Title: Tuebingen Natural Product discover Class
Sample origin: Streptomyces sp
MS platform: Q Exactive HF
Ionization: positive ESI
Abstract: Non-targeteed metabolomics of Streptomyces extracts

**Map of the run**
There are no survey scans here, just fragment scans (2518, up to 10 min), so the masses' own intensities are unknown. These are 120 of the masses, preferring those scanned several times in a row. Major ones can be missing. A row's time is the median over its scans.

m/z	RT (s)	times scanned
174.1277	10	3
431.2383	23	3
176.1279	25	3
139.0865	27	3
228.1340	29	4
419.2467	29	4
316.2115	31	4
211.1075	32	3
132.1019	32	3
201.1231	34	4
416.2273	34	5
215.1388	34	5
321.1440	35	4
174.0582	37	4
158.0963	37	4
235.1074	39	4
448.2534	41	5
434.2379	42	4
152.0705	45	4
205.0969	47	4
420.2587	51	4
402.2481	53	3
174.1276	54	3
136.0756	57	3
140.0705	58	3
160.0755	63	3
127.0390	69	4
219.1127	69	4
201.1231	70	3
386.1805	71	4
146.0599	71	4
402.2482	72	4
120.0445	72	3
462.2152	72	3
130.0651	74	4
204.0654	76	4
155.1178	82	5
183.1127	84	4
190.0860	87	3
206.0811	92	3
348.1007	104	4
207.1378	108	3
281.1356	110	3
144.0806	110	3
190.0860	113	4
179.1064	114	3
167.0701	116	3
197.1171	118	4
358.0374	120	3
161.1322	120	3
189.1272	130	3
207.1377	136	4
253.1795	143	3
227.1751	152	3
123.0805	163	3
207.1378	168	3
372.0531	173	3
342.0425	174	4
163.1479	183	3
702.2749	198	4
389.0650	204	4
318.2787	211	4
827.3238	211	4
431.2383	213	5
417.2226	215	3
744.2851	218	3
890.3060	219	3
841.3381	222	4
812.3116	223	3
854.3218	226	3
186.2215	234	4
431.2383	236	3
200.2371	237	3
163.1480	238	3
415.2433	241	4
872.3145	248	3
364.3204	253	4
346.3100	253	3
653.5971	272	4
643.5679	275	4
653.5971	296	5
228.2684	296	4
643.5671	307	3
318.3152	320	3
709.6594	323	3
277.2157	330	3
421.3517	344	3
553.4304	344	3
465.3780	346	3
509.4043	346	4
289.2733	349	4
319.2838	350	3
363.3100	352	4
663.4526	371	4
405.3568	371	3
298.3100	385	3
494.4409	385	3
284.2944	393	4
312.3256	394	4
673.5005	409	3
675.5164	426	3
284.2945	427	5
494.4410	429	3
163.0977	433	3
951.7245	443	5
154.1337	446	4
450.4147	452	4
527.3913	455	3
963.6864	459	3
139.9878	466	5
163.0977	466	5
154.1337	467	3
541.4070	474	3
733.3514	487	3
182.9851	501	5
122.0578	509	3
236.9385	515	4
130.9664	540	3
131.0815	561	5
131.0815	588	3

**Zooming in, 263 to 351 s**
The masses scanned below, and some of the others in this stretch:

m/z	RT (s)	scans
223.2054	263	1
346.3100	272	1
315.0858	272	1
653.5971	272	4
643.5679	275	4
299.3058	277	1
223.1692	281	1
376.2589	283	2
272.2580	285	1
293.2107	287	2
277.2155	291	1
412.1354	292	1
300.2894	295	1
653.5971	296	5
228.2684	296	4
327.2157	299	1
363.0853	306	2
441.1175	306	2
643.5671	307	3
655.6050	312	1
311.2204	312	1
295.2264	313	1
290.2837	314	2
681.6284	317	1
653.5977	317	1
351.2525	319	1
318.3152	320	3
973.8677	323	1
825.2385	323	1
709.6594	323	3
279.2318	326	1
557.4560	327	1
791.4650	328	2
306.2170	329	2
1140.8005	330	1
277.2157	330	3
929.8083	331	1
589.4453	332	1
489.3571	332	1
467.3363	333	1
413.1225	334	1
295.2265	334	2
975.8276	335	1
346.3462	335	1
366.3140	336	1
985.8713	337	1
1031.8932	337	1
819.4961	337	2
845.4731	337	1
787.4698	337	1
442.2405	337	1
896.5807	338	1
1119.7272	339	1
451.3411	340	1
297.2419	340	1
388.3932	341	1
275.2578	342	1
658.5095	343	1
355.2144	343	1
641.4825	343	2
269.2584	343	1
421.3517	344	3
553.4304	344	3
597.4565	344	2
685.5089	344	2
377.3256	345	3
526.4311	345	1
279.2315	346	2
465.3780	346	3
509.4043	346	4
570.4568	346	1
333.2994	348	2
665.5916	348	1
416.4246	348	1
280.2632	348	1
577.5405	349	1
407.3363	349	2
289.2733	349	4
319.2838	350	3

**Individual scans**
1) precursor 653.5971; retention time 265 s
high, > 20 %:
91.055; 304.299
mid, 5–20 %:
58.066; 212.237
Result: Tentative formulas, best first: C43H77N2O2+, score 0.84. The first would be C43H76N2O2 as [M+H]+. Assuming C43H77N2O2+: peaks explained: 304.299 C21H38N+, 212.237 C14H30N+, 91.055 C7H7+, 58.066 C3H8N+. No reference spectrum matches.

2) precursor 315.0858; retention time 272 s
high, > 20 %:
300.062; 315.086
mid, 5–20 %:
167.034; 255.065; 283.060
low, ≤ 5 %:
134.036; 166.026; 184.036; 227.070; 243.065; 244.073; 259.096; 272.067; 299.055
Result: Odoratin, C17H14O6, [M+H]+, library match (level 2). SMILES COc1ccc(-c2coc3cc(O)c(OC)cc3c2=O)cc1O Isomers are not excluded.
Annotated peaks:
315.086 C17H15O6+ precursor
300.062 C16H12O6+•
299.055 C16H11O6+ loss of CH4
283.060 C16H11O5+ loss of CH4O
259.096 C15H15O4+ loss of C2O2
255.065 C15H11O4+ loss of C2H4O2
243.065 C14H11O4+ loss of C3H4O2
227.070 C14H11O3+ loss of C3H4O3
167.034 C8H7O4+

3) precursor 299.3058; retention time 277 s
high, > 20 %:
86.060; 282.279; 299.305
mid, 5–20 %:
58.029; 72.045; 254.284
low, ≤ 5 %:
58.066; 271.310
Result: Composition C18H39N2O+; not identified further.
Annotated peaks:
299.305 C18H39N2O+ precursor
282.279 C18H36NO+ loss of NH3
271.310 C17H39N2+ loss of CO
254.284 C17H36N+ loss of CH3NO
86.060 C4H8NO+
72.045 C3H6NO+
58.066 C3H8N+
58.029 C2H4NO+

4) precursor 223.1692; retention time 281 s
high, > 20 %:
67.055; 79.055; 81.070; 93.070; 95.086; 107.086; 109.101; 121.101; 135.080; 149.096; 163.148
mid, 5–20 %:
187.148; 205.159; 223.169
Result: Composition C14H23O2+; not identified further.
Annotated peaks:
223.169 C14H23O2+ precursor
205.159 C14H21O+ loss of H2O
187.148 C14H19+ loss of 2 H2O
163.148 C12H19+ loss of C2H4O2
149.096 C10H13O+ loss of C4H10O
135.080 C9H11O+ loss of C5H12O
121.101 C9H13+
109.101 C8H13+
107.086 C8H11+
95.086 C7H11+
93.070 C7H9+
81.070 C6H9+
79.055 C6H7+
67.055 C5H7+

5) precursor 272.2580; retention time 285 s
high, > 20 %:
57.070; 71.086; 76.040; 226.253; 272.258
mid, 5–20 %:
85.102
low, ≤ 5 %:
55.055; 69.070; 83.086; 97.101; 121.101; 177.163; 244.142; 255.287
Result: Ion C16H34NO2+, likely [M+H]+ of C16H33NO2; structure open.
Annotated peaks:
272.258 C16H34NO2+ precursor
226.253 C15H32N+ loss of CH2O2
85.102 C6H13+
83.086 C6H11+
76.040 C2H6NO2+
71.086 C5H11+
69.070 C5H9+
57.070 C4H9+
Chance of each structure for C16H33NO2 [M+H]+:
2-(tetradecylamino)acetic acid, CCCCCCCCCCCCCCNCC(=O)O (15%)
something else (85%)

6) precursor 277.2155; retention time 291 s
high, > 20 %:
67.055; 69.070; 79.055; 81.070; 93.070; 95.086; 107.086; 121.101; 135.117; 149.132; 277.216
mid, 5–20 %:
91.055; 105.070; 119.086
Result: Composition C18H29O2+; not identified further.
Annotated peaks:
277.216 C18H29O2+ precursor
149.132 C11H17+
135.117 C10H15+
121.101 C9H13+
119.086 C9H11+
107.086 C8H11+
105.070 C8H9+
95.086 C7H11+
93.070 C7H9+
91.055 C7H7+
81.070 C6H9+
79.055 C6H7+
69.070 C5H9+
67.055 C5H7+

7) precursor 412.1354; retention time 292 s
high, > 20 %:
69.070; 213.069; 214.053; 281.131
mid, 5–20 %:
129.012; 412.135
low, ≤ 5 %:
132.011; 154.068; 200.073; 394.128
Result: By mass alone: 69.070 C5H9+. Tentative formulas, best first: C18H26N3O4S2+, score 0.33. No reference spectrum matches.

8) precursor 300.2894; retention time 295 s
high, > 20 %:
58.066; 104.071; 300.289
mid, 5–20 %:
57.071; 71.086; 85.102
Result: Composition C18H38NO2+; not identified further.
Annotated peaks:
300.289 C18H38NO2+ precursor
104.071 C4H10NO2+
85.102 C6H13+
71.086 C5H11+
58.066 C3H8N+
57.071 C4H9+
Chance of each structure:
laurcetium, CCCCCCCCCCCC[N+](C)(C)CC(=O)OCC as [M]+ (6%)
carboxymethyl-dimethyl-tetradecylazanium, CCCCCCCCCCCCCC[N+](C)(C)CC(=O)O as [M+H]+ (4%)
something else (90%)

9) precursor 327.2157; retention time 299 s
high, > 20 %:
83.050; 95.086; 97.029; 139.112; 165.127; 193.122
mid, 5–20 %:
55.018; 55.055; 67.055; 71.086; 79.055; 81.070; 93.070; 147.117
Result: Composition C18H31O5+; not identified further.
Annotated peaks:
193.122 C12H17O2+
165.127 C11H17O+
147.117 C11H15+
139.112 C9H15O+
97.029 C5H5O2+
95.086 C7H11+
93.070 C7H9+
83.050 C5H7O+
81.070 C6H9+
79.055 C6H7+
71.086 C5H11+
67.055 C5H7+
55.055 C4H7+
55.018 C3H3O+

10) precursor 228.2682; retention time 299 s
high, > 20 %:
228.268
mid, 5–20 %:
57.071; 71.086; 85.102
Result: Composition C15H34N+; not identified further.
Annotated peaks:
228.268 C15H34N+ precursor
85.102 C6H13+
71.086 C5H11+
57.071 C4H9+

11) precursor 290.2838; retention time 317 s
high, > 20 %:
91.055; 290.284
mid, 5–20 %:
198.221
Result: Likely benzyl-dimethyl-undecylazanium, CCCCCCCCCCC[N+](C)(C)Cc1ccccc1 or a close isomer (C20H36N, [M]+).
Annotated peaks:
290.284 C20H36N+ precursor
198.221 C13H28N+ loss of C7H8
91.055 C7H7+

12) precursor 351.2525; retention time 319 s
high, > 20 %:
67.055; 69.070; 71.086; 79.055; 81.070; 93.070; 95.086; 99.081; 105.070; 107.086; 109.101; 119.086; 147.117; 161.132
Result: A weak lead: MG 18:3;O, C21H36O5, [M+H-H2O]+.
Annotated peaks:
161.132 C12H17+
147.117 C11H15+
119.086 C9H11+
109.101 C8H13+
107.086 C8H11+
105.070 C8H9+
99.081 C6H11O+
95.086 C7H11+
93.070 C7H9+
81.070 C6H9+
79.055 C6H7+
71.086 C5H11+
69.070 C5H9+
67.055 C5H7+

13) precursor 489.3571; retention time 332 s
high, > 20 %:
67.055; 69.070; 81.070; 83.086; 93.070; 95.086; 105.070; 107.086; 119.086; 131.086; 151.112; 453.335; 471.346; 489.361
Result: Neutral losses: H2O to 471.346. By mass alone: 151.112 C10H15O+, 131.086 C10H11+, 119.086 C9H11+, 107.086 C8H11+, 105.070 C8H9+, 95.086 C7H11+, 93.070 C7H9+, 83.086 C6H11+, 81.070 C6H9+. Formula: undetermined. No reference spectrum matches.

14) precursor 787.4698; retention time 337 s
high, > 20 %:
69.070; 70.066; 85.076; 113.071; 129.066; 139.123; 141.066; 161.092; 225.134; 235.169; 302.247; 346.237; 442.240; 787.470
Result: Best ion formula, uncertain: C39H63N8O9+. Another ion of the same compound would help confirm this.
Annotated peaks:
787.470 C39H63N8O9+ precursor
442.240 C18H32N7O6+
302.247 C20H32NO+
235.169 C15H23O2+
161.092 C6H13N2O3+
141.066 C6H9N2O2+
139.123 C8H15N2+
129.066 C5H9N2O2+
113.071 C5H9N2O+
85.076 C4H9N2+
70.066 C4H8N+
69.070 C5H9+

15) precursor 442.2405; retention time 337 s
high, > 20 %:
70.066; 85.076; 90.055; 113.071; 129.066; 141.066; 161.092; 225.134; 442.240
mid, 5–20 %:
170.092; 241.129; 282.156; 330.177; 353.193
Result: By mass alone: 170.092 C7H12N3O2+, 161.092 C6H13N2O3+, 141.066 C6H9N2O2+, 129.066 C5H9N2O2+, 113.071 C5H9N2O+, 90.055 C3H8NO2+, 85.076 C4H9N2+, 70.066 C4H8N+. Formula: undetermined. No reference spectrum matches.

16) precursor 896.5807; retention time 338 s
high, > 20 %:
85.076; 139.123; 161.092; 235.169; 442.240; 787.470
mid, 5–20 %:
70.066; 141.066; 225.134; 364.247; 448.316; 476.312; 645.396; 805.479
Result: By mass alone: 161.092 C6H13N2O3+, 141.066 C6H9N2O2+, 139.123 C8H15N2+, 85.076 C4H9N2+. Formula: undetermined. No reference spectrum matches.

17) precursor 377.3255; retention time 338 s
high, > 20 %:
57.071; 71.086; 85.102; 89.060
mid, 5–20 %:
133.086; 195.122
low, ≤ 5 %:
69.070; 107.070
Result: [M+H]+ of C21H44O5; a weak lead is 2-[2-[2-(2-tridecoxyethoxy)ethoxy]ethoxy]ethanol, CCCCCCCCCCCCCOCCOCCOCCOCCO or something close to it.
Annotated peaks:
195.122 C8H19O5+
85.102 C6H13+
71.086 C5H11+
69.070 C5H9+
57.071 C4H9+

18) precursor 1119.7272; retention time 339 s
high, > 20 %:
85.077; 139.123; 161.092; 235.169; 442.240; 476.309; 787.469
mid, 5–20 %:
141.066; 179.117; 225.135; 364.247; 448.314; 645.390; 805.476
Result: By mass alone: 161.092 C6H13N2O3+, 141.066 C6H9N2O2+, 139.123 C8H15N2+, 85.077 C4H9N2+. Formula: undetermined. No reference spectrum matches.

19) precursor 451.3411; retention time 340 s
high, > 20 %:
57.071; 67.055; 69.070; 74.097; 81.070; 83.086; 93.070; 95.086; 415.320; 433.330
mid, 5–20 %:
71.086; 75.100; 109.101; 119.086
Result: Best ion formula, uncertain: C27H47O5+.
Annotated peaks:
415.320 C27H43O3+ loss of 2 H2O
119.086 C9H11+
109.101 C8H13+
95.086 C7H11+
93.070 C7H9+
83.086 C6H11+
81.070 C6H9+
71.086 C5H11+
69.070 C5H9+
67.055 C5H7+
57.071 C4H9+

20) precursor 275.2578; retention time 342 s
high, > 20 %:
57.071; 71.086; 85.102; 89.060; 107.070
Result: Likely 2-(2-dodecoxyethoxy)ethanol, CCCCCCCCCCCCOCCOCCO or a close isomer (C16H34O3, [M+H]+). Class: Organooxygen compounds.
Annotated peaks:
107.070 C4H11O3+
85.102 C6H13+
71.086 C5H11+
57.071 C4H9+

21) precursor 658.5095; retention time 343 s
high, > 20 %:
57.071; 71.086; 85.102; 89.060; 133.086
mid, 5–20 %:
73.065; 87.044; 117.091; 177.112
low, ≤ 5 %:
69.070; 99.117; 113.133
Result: [M+NH4]+ of C33H68O11; a weak lead is C13-Alcohol-10-ethoxylate, CCCCCCCCCCCCCOCCOCCOCCOCCOCCOCCOCCOCCOCCOCCO or something close to it. Class: Organooxygen compounds.
Annotated peaks:
177.112 C8H17O4+
133.086 C6H13O3+
117.091 C6H13O2+
99.117 C7H15+
89.060 C4H9O2+
87.044 C4H7O2+
85.102 C6H13+
73.065 C4H9O+
71.086 C5H11+
69.070 C5H9+
57.071 C4H9+
Chance of each structure for C33H68O11 [M+NH4]+:
C13-Alcohol-10-ethoxylate, CCCCCCCCCCCCCOCCOCCOCCOCCOCCOCCOCCOCCOCCOCCO (38%)
CC(C)CCCCCCCCCCOCCOCCOCCOCCOCCOCCOCCOCCOCCOCCO (4%)
something else (58%)

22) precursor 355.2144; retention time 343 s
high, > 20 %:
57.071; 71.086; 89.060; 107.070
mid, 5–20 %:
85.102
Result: Likely 2-(2-dodecoxyethoxy)ethyl hydrogen sulfate, CCCCCCCCCCCCOCCOCCOS(=O)(=O)O or a close isomer (C16H34O6S, [M+H]+).
Annotated peaks:
107.070 C4H11O3+
89.060 C4H9O2+
85.102 C6H13+
71.086 C5H11+
57.071 C4H9+

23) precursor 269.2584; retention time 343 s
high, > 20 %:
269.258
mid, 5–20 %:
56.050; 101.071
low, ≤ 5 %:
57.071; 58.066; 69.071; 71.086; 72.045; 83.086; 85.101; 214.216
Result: Ion C16H33N2O+, likely [M+H]+ of C16H32N2O; structure open.
Annotated peaks:
269.258 C16H33N2O+ precursor
214.216 C13H28NO+ loss of C3H5N
101.071 C4H9N2O+
85.101 C6H13+
72.045 C3H6NO+
71.086 C5H11+
58.066 C3H8N+
57.071 C4H9+
56.050 C3H6N+

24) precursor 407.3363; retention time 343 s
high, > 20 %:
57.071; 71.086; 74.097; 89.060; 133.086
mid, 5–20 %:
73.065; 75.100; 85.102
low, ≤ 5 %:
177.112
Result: Likely Laureth-5, CCCCCCCCCCCCOCCOCCOCCOCCOCCO or a close isomer (C22H46O6, [M+H]+).
Annotated peaks:
85.102 C6H13+
73.065 C4H9O+
71.086 C5H11+
57.071 C4H9+

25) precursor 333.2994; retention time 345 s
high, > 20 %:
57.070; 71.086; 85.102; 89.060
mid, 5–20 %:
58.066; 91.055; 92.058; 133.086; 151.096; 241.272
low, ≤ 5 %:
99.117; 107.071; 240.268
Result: [M+H]+ of C19H40O4; a weak lead is 2-[2-(2-tridecoxyethoxy)ethoxy]ethanol, CCCCCCCCCCCCCOCCOCCOCCO or something close to it. Class: Organooxygen compounds.
Annotated peaks:
151.096 C6H15O4+
91.055 C7H7+
85.102 C6H13+
71.086 C5H11+
57.070 C4H9+

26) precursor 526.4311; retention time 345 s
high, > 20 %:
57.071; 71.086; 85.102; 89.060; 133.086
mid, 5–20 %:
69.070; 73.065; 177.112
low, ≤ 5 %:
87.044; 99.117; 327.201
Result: [M+NH4]+ of C27H56O8; a weak lead is CCCCCCCCCCCCCOCCOCCOCCOCCOCCOCCOCCO or something close to it.
Annotated peaks:
99.117 C7H15+
85.102 C6H13+
73.065 C4H9O+
71.086 C5H11+
69.070 C5H9+
57.071 C4H9+

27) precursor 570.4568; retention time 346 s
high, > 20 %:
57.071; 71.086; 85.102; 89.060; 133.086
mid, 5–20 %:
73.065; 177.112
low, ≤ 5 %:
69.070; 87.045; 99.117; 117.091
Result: [M+NH4]+ of C29H60O9; a weak lead is CCCCCCCCCCCCCOCCOCCOCCOCCOCCOCCOCCOCCO or something close to it. Class: Organooxygen compounds.
Annotated peaks:
177.112 C8H17O4+
133.086 C6H13O3+
89.060 C4H9O2+
87.045 C4H7O2+
85.102 C6H13+
73.065 C4H9O+
71.086 C5H11+
57.071 C4H9+
Chance of each structure for C29H60O9 [M+NH4]+:
CCCCCCCCCCCCCOCCOCCOCCOCCOCCOCCOCCOCCO (41%)
CC(C)CCCCCCCCCCOCCOCCOCCOCCOCCOCCOCCOCCO (10%)
something else (49%)

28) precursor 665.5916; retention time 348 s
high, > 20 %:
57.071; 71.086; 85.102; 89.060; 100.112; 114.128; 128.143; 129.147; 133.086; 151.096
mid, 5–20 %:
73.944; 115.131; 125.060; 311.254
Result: Elutes with scan 25, and the two masses fit one molecule, C19H40O4, as [M+H]+ there and [2M+H]+ here. The ion is then C38H81O8+.
Annotated peaks:
151.096 C6H15O4+
125.060 C7H9O2+
85.102 C6H13+
71.086 C5H11+
57.071 C4H9+

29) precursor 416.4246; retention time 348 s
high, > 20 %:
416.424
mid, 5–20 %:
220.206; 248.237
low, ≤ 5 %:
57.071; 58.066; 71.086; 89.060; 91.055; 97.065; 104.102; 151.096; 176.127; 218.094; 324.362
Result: Ion C29H54N+, likely [M]+ of C29H54N; structure open.
Annotated peaks:
416.424 C29H54N+ precursor
248.237 C17H30N+
220.206 C15H26N+
91.055 C7H7+
71.086 C5H11+
58.066 C3H8N+
57.071 C4H9+
Chance of each structure for C29H54N [M]+:
4-decyl-1-tetradecylpyridin-1-ium, CCCCCCCCCCCCCC[n+]1ccc(CCCCCCCCCC)cc1 (24%)
3-decyl-1-tetradecylpyridin-1-ium, CCCCCCCCCCCCCC[n+]1cccc(CCCCCCCCCC)c1 (12%)
1,4-didodecylpyridin-1-ium, CCCCCCCCCCCCc1cc[n+](CCCCCCCCCCCC)cc1 (4%)
CCCCCCCCCCCCCC[N+](C)(C)CCCCCCCc1ccccc1 (in silico) (3%)
CCCCCCCCCCCC[N+](C)(C)CCCCCCCCCc1ccccc1 (in silico) (3%)
something else (54%)

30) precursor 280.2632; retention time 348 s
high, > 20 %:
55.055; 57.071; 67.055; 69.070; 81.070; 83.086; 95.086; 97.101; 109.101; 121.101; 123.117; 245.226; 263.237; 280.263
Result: A weak lead: FA 18:2 amide, C18H33NO, [M+H]+.
Annotated peaks:
280.263 C18H34NO+ precursor
263.237 C18H31O+ loss of NH3
245.226 C18H29+ loss of H2O + NH3
123.117 C9H15+
121.101 C9H13+
109.101 C8H13+
97.101 C7H13+
95.086 C7H11+
83.086 C6H11+
81.070 C6H9+
69.070 C5H9+
67.055 C5H7+
57.071 C4H9+
55.055 C4H7+

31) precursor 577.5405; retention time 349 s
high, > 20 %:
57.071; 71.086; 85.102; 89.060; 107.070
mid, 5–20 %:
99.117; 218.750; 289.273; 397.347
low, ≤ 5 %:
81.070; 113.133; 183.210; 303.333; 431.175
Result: By mass alone: 107.070 C4H11O3+, 99.117 C7H15+, 89.060 C4H9O2+, 85.102 C6H13+, 71.086 C5H11+. Formula: undetermined. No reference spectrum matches.

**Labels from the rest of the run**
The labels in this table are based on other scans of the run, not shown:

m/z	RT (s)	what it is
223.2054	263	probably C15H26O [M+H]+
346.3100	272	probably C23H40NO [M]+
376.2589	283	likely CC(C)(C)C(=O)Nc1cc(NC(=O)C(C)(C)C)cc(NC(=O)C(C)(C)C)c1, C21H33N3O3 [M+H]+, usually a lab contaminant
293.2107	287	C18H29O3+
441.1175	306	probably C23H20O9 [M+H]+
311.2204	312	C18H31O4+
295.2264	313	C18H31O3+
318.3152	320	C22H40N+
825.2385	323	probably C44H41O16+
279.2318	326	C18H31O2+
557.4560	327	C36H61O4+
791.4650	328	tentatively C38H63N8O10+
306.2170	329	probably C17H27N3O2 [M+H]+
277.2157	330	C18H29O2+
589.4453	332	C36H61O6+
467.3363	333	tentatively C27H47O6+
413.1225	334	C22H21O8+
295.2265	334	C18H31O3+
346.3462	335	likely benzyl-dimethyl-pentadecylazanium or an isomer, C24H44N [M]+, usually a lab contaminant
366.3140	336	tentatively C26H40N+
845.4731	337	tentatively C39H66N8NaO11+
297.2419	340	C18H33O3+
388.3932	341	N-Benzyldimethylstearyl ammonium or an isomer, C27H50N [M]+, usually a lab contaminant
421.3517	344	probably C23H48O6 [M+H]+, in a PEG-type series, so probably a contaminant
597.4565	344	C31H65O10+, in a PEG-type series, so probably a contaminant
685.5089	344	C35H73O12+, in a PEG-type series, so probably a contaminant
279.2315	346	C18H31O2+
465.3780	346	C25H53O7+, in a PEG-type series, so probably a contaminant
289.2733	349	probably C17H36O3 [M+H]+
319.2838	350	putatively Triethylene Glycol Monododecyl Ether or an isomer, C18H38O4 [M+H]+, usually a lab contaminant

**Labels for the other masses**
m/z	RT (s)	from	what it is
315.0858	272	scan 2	putatively Odoratin, C17H14O6 [M+H]+
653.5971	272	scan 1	not assigned
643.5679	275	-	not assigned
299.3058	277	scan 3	C18H39N2O+
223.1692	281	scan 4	C14H23O2+
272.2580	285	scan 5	probably C16H33NO2 [M+H]+
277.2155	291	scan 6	C18H29O2+
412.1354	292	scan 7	not assigned
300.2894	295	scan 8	C18H38NO2+
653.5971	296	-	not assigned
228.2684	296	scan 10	C15H34N+
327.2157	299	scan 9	C18H31O5+
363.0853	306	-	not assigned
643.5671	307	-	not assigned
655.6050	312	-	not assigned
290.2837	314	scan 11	likely benzyl-dimethyl-undecylazanium or an isomer, C20H36N [M]+, usually a lab contaminant
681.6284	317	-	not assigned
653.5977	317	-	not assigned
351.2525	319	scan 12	tentatively MG 18:3;O, C21H36O5 [M+H-H2O]+
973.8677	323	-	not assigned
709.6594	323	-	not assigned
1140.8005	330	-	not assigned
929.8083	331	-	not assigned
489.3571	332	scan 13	not assigned
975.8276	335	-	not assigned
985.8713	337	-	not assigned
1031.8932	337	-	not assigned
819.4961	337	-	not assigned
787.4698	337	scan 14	tentatively C39H63N8O9+
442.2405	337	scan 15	not assigned
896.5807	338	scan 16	not assigned
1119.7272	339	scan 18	not assigned
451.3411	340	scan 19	tentatively C27H47O5+
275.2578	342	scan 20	likely 2-(2-dodecoxyethoxy)ethanol or an isomer, C16H34O3 [M+H]+, usually a lab contaminant
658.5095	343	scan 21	tentatively C13-Alcohol-10-ethoxylate or an isomer, C33H68O11 [M+NH4]+, usually a lab contaminant
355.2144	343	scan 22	likely 2-(2-dodecoxyethoxy)ethyl hydrogen sulfate or an isomer, C16H34O6S [M+H]+, usually a lab contaminant
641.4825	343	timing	probably [M+H]+ of the molecule that gives 658.5095 (tentatively C13-Alcohol-10-ethoxylate or an isomer), usually a lab contaminant
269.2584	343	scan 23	probably C16H32N2O [M+H]+
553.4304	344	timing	probably [M+H]+ of the molecule that gives 570.4568 (tentatively CCCCCCCCCCCCCOCCOCCOCCOCCOCCOCCOCCOCCO or an isomer), usually a lab contaminant
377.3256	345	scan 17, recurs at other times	tentatively 2-[2-[2-(2-tridecoxyethoxy)ethoxy]ethoxy]ethanol or an isomer, C21H44O5 [M+H]+, usually a lab contaminant (perhaps background, or a peak's tail)
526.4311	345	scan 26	tentatively CCCCCCCCCCCCCOCCOCCOCCOCCOCCOCCOCCO or an isomer, C27H56O8 [M+NH4]+, usually a lab contaminant
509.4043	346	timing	probably [M+H]+ of the molecule that gives 526.4311 (tentatively CCCCCCCCCCCCCOCCOCCOCCOCCOCCOCCOCCO or an isomer), usually a lab contaminant
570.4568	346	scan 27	tentatively CCCCCCCCCCCCCOCCOCCOCCOCCOCCOCCOCCOCCO or an isomer, C29H60O9 [M+NH4]+, usually a lab contaminant
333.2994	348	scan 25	tentatively 2-[2-(2-tridecoxyethoxy)ethoxy]ethanol or an isomer, C19H40O4 [M+H]+, usually a lab contaminant
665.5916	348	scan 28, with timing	probably [2M+H]+ of the molecule that gives 333.2994 (tentatively 2-[2-(2-tridecoxyethoxy)ethoxy]ethanol or an isomer), usually a lab contaminant
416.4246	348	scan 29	probably C29H54N [M]+
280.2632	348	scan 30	tentatively FA 18:2 amide, C18H33NO [M+H]+
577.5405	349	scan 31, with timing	probably [2M+H]+ of the molecule that gives 289.2733 (C17H36O3)
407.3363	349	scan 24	likely Laureth-5 or an isomer, C22H46O6 [M+H]+, usually a lab contaminant

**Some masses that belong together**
- At 343 s, 2 masses probably come from one molecule, tentatively C13-Alcohol-10-ethoxylate or an isomer (C33H68O11), usually a lab contaminant: 658.5095 [M+NH4]+ and 641.4825 [M+H]+.
- At 345 s, 2 masses probably come from one molecule, tentatively CCCCCCCCCCCCCOCCOCCOCCOCCOCCOCCOCCO or an isomer (C27H56O8), usually a lab contaminant: 526.4311 [M+NH4]+ and 509.4043 [M+H]+.
- At 346 s, 2 masses probably come from one molecule, tentatively CCCCCCCCCCCCCOCCOCCOCCOCCOCCOCCOCCOCCO or an isomer (C29H60O9), usually a lab contaminant: 570.4568 [M+NH4]+ and 553.4304 [M+H]+.
- At 348 s, 2 masses probably come from one molecule, tentatively 2-[2-(2-tridecoxyethoxy)ethoxy]ethanol or an isomer (C19H40O4), usually a lab contaminant: 333.2994 [M+H]+ and 665.5916 [2M+H]+.
- At 349 s, 2 masses probably come from one molecule, C17H36O3: 289.2733 [M+H]+ and 577.5405 [2M+H]+.